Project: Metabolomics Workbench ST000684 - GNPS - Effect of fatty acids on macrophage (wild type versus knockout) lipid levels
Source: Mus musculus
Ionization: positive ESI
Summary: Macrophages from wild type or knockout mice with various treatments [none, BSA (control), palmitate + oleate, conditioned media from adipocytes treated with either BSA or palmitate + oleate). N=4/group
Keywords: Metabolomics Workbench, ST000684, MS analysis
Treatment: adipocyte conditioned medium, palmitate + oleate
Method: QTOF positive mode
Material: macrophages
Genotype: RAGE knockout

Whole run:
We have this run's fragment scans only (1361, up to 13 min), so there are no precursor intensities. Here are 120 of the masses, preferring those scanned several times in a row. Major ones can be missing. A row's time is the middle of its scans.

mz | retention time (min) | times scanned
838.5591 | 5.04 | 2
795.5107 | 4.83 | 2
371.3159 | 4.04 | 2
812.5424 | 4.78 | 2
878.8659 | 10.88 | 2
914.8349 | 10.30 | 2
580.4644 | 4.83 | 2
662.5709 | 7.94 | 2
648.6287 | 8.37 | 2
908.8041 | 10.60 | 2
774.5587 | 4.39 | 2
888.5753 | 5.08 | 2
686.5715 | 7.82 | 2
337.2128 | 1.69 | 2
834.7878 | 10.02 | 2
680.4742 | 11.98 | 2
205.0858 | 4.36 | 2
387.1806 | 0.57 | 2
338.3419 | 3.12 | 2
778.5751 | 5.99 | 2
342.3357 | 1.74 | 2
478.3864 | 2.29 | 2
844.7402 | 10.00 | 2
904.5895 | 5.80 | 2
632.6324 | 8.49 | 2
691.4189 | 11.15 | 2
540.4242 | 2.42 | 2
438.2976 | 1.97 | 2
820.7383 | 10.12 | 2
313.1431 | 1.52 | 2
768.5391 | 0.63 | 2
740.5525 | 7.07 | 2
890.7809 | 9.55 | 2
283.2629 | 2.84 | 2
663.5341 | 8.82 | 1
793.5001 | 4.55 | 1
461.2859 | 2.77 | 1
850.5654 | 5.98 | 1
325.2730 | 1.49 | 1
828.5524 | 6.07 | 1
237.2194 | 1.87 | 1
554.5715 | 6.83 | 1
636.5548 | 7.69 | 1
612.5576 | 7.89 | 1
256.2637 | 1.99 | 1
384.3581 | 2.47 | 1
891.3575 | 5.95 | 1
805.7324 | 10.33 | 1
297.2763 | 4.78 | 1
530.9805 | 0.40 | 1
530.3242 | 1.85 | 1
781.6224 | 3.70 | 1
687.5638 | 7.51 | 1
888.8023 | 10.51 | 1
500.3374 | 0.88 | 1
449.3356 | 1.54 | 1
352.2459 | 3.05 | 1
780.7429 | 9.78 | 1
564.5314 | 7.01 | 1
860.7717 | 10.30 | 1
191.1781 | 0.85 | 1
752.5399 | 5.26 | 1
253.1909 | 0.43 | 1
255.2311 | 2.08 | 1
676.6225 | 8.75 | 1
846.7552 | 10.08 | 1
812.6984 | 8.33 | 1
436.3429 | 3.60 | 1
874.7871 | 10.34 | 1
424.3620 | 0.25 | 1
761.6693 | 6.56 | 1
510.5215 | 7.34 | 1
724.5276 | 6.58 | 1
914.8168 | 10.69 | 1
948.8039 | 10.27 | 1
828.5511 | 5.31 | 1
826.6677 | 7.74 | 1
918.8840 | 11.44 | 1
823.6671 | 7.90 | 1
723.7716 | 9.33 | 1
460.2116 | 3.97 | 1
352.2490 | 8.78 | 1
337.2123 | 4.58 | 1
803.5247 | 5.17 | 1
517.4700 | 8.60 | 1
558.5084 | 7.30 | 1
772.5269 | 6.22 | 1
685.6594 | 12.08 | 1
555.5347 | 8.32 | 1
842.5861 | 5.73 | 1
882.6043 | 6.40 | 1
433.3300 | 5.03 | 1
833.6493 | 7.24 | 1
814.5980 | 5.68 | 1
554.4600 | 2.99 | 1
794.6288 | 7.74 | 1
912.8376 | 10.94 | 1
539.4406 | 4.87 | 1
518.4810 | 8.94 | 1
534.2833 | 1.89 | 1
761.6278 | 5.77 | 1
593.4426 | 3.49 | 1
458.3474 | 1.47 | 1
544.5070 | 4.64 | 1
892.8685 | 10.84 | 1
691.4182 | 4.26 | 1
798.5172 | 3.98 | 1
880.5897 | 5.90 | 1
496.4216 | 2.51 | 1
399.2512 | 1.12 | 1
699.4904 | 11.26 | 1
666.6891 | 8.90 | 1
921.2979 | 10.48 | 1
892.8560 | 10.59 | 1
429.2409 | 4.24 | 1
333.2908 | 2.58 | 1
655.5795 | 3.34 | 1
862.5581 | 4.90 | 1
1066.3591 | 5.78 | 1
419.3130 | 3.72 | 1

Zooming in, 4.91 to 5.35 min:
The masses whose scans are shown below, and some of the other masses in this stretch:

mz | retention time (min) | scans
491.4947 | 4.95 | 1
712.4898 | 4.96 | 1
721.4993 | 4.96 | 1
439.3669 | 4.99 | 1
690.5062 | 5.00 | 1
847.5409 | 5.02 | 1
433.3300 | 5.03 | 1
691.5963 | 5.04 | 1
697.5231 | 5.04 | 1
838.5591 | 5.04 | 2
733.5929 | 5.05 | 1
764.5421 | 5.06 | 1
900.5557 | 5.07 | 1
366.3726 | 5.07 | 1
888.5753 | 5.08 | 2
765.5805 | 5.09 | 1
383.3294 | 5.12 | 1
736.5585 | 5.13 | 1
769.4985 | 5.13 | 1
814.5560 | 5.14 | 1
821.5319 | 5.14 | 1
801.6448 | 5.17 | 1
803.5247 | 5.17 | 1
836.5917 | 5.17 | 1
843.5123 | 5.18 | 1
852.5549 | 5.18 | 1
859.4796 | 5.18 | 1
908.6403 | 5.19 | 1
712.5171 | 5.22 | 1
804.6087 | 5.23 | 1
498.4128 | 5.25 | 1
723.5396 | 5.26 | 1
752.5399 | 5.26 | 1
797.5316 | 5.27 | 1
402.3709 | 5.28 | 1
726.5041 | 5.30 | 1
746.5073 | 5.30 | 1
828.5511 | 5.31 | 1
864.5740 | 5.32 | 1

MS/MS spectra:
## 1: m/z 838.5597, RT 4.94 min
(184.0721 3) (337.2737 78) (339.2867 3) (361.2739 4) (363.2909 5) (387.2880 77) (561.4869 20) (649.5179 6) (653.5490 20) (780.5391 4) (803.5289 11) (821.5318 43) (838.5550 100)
The ion is C46H81NO10P+. Confidence 0.98. Likely class: Glycerophospholipids.
Assigned peaks: m/z 337.2737 C21H37O3+ | m/z 361.2739 C23H37O3+ | m/z 363.2909 C23H39O3+ | m/z 387.2880 C25H39O3+ | m/z 561.4869 C36H65O4+ | m/z 821.5318 C46H78O10P+ (loss of NH3) | m/z 838.5550 precursor

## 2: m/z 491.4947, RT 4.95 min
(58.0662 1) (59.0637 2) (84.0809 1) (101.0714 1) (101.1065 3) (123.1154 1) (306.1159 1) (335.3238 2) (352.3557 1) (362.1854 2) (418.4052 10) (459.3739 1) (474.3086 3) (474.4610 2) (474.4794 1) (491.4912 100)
Fragments with one fitting formula: 101.1065 C5H13N2+, 101.0714 C4H9N2O+, 84.0809 C5H10N+.

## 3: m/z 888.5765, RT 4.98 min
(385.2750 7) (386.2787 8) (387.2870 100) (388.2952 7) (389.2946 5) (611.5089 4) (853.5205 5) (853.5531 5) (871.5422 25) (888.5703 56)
Likely formula C50H79O10P ([M+NH4]+, ion C50H83NO10P+). Confidence 0.92. Likely class: Glycerophospholipids.
Assigned peaks: m/z 385.2750 C25H37O3+ | m/z 387.2870 C25H39O3+ | m/z 388.2952 C21H43NO3P+ | m/z 888.5703 precursor

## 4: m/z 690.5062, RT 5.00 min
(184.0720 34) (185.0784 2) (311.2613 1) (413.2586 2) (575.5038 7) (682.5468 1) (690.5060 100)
[M+H]+ of PC 29:1, C37H72NO8P (rule-based lipid annotation). Only the total of carbons and double bonds is known.
Assigned peaks: m/z 690.5060 precursor

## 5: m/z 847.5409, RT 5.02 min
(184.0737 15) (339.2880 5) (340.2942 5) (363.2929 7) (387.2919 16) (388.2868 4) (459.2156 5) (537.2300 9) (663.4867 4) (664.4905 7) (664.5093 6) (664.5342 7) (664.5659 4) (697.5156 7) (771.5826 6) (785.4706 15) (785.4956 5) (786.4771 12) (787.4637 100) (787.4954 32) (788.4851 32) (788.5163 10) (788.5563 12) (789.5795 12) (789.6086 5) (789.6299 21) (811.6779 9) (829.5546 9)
Best ion formula, uncertain: C48H78O10P+. The selected precursor is its M+2 isotope peak.

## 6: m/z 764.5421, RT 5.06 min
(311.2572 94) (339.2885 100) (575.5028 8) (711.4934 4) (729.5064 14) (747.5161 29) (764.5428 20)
Best ion formula, uncertain: C40H79NO10P+.
Assigned peaks: m/z 311.2572 C19H35O3+ | m/z 339.2885 C21H39O3+ | m/z 575.5028 C37H67O4+ | m/z 711.4934 C40H72O8P+ (loss of 2 H2O + NH3) | m/z 729.5064 C40H74O9P+ (loss of H2O + NH3) | m/z 747.5161 C40H76O10P+ (loss of NH3) | m/z 764.5428 precursor

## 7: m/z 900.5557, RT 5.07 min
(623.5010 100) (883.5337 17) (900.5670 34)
Likely formula C47H79O13P ([M+NH4]+, ion C47H83NO13P+). Confidence 0.97. Likely class: Glycerophospholipids.
Assigned peaks: m/z 883.5337 C47H80O13P+ (loss of NH3) | m/z 900.5670 precursor

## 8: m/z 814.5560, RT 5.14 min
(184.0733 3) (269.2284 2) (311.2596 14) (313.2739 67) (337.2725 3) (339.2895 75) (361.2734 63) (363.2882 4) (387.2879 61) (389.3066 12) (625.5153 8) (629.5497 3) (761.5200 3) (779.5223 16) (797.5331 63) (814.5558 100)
Likely formula C44H77O10P ([M+NH4]+, ion C44H81NO10P+). Confidence 0.91. Likely class: Glycerophospholipids.
Assigned peaks: m/z 184.0733 C5H15NO4P+ | m/z 311.2596 C19H35O3+ | m/z 313.2739 C19H37O3+ | m/z 337.2725 C21H37O3+ | m/z 339.2895 C21H39O3+ | m/z 361.2734 C23H37O3+ | m/z 363.2882 C23H39O3+ | m/z 387.2879 C25H39O3+ | m/z 389.3066 C25H41O3+ | m/z 779.5223 C44H76O9P+ (loss of H2O + NH3) | m/z 797.5331 C44H78O10P+ (loss of NH3) | m/z 814.5558 precursor

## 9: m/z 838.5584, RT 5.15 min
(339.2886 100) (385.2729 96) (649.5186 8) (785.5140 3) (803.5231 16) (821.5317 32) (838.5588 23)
Best ion formula, uncertain: C46H81NO10P+.
Assigned peaks: m/z 339.2886 C21H39O3+ | m/z 803.5231 C46H76O9P+ (loss of H2O + NH3) | m/z 821.5317 C46H78O10P+ (loss of NH3) | m/z 838.5588 precursor

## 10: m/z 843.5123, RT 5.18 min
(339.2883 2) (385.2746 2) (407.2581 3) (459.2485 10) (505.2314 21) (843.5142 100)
Likely formula C46H77O10P ([M+Na]+, ion C46H77NaO10P+). Confidence 0.98. Likely class: Glycerophospholipids.
Assigned peaks: m/z 385.2746 C25H37O3+ | m/z 407.2581 C27H35O3+ | m/z 505.2314 C25H39NaO7P+ | m/z 843.5142 precursor

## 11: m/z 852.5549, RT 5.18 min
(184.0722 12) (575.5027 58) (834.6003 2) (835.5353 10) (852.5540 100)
The ion is C43H83NO13P+. Confidence 0.97. Likely class: Glycerophospholipids.
Assigned peaks: m/z 184.0722 C5H15NO4P+ | m/z 575.5027 C37H67O4+ | m/z 835.5353 C43H80O13P+ (loss of NH3) | m/z 852.5540 precursor

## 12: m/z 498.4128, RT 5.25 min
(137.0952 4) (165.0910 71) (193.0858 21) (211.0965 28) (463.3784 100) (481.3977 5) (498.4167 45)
Likely formula C29H52O5 ([M+NH4]+, ion C29H56NO5+). Confidence 0.98.
Assigned peaks: m/z 137.0952 C9H13O+ | m/z 165.0910 C10H13O2+ | m/z 193.0858 C11H13O3+ | m/z 211.0965 C11H15O4+ | m/z 463.3784 C29H51O4+ (loss of H2O + NH3) | m/z 498.4167 precursor

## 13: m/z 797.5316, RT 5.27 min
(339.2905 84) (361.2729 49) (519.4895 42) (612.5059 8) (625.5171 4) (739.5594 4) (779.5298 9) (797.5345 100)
Best ion formula, uncertain: C44H78O10P+.
Assigned peaks: m/z 339.2905 C21H39O3+ | m/z 361.2729 C23H37O3+ | m/z 797.5345 precursor

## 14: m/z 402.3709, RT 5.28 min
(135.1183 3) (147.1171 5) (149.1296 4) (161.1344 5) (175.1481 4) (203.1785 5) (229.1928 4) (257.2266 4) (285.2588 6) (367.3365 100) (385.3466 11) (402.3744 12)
The ion is C27H48NO+. Confidence 1.00. Likely class: Steroids and steroid derivatives.
Assigned peaks: m/z 147.1171 C11H15+ | m/z 203.1785 C15H23+ | m/z 257.2266 C19H29+ | m/z 285.2588 C21H33+ | m/z 367.3365 C27H43+ (loss of H2O + NH3) | m/z 385.3466 C27H45O+ (loss of NH3) | m/z 402.3744 precursor

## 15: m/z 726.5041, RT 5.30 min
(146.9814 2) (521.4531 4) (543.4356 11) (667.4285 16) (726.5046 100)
[M+Na]+ of PC 30:1, C38H74NO8P. Confidence 0.98.
Assigned peaks: m/z 146.9814 C2H5NaO4P+ | m/z 543.4356 C33H60NaO4+ | m/z 667.4285 C35H65NaO8P+ (loss of C3H9N) | m/z 726.5046 precursor

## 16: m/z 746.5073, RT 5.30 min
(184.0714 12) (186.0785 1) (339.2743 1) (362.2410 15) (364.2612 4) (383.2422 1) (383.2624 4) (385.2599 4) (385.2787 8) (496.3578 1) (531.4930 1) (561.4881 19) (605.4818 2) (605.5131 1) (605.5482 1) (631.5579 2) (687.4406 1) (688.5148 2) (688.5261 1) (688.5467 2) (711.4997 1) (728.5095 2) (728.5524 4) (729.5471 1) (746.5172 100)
Formula candidates: C41H74NNaO7P+, score 0.08.

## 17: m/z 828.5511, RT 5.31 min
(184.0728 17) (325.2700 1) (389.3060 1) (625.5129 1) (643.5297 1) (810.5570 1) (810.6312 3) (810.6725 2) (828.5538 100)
Fragments are those of a phosphatidylcholine. Mass fits PC 40:9, C48H78NO8P, as [M+H]+.
Assigned peaks: m/z 184.0728 C5H15NO4P+ | m/z 389.3060 C25H41O3+ | m/z 643.5297 C41H71O5+ | m/z 828.5538 precursor

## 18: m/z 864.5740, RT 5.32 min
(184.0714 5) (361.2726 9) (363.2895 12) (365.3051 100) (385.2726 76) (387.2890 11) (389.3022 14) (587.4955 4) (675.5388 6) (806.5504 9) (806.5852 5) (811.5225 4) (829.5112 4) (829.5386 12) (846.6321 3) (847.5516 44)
Best ion formula, uncertain: C48H83NO10P+.
Assigned peaks: m/z 361.2726 C23H37O3+ | m/z 363.2895 C23H39O3+ | m/z 365.3051 C23H41O3+ | m/z 387.2890 C25H39O3+ | m/z 829.5386 C48H78O9P+ (loss of H2O + NH3) | m/z 847.5516 C48H80O10P+ (loss of NH3)

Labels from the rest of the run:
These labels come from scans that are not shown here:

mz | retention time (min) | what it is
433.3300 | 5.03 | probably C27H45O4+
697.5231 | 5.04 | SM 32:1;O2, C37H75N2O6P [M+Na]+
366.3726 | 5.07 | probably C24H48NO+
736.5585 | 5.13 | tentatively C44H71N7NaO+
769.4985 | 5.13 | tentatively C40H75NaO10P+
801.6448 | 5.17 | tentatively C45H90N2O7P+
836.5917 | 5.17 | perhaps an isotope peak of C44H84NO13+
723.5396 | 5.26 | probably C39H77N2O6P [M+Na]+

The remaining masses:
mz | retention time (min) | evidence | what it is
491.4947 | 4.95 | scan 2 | no label
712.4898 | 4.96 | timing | probably [M+Na]+ of the molecule that gives 690.5062 (PC 29:1)
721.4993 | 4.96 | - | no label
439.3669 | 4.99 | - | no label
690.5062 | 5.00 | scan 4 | PC 29:1, C37H72NO8P [M+H]+
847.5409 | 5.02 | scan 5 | perhaps an isotope peak of C48H78O10P+
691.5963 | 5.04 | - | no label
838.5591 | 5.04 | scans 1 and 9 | C46H81NO10P+
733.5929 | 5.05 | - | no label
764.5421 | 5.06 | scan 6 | tentatively C40H79NO10P+
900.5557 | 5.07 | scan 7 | probably C47H79O13P [M+NH4]+
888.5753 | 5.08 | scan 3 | probably C50H79O10P [M+NH4]+
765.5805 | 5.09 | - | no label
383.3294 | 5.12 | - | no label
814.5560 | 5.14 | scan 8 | probably C44H77O10P [M+NH4]+
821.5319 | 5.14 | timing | probably [M+H]+ of the molecule that gives 843.5123 (C46H77O10P)
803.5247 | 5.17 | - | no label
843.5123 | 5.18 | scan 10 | probably C46H77O10P [M+Na]+
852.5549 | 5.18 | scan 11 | C43H83NO13P+
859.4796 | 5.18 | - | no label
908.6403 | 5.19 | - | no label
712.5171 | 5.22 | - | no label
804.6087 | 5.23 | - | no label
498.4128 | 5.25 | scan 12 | probably C29H52O5 [M+NH4]+
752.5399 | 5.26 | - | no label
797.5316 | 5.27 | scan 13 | tentatively C44H78O10P+
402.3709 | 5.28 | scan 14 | C27H48NO+
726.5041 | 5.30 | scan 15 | PC 30:1, C38H74NO8P [M+Na]+
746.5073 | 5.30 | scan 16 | no label
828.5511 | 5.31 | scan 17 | PC 40:9, C48H78NO8P [M+H]+
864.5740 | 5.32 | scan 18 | tentatively C48H83NO10P+

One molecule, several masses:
- At 5.00 min, 2 masses probably come from one molecule, PC 29:1 (C37H72NO8P): 690.5062 [M+H]+ and 712.4898 [M+Na]+.
- At 5.18 min, 2 masses probably come from one molecule, C46H77O10P: 843.5123 [M+Na]+ and 821.5319 [M+H]+.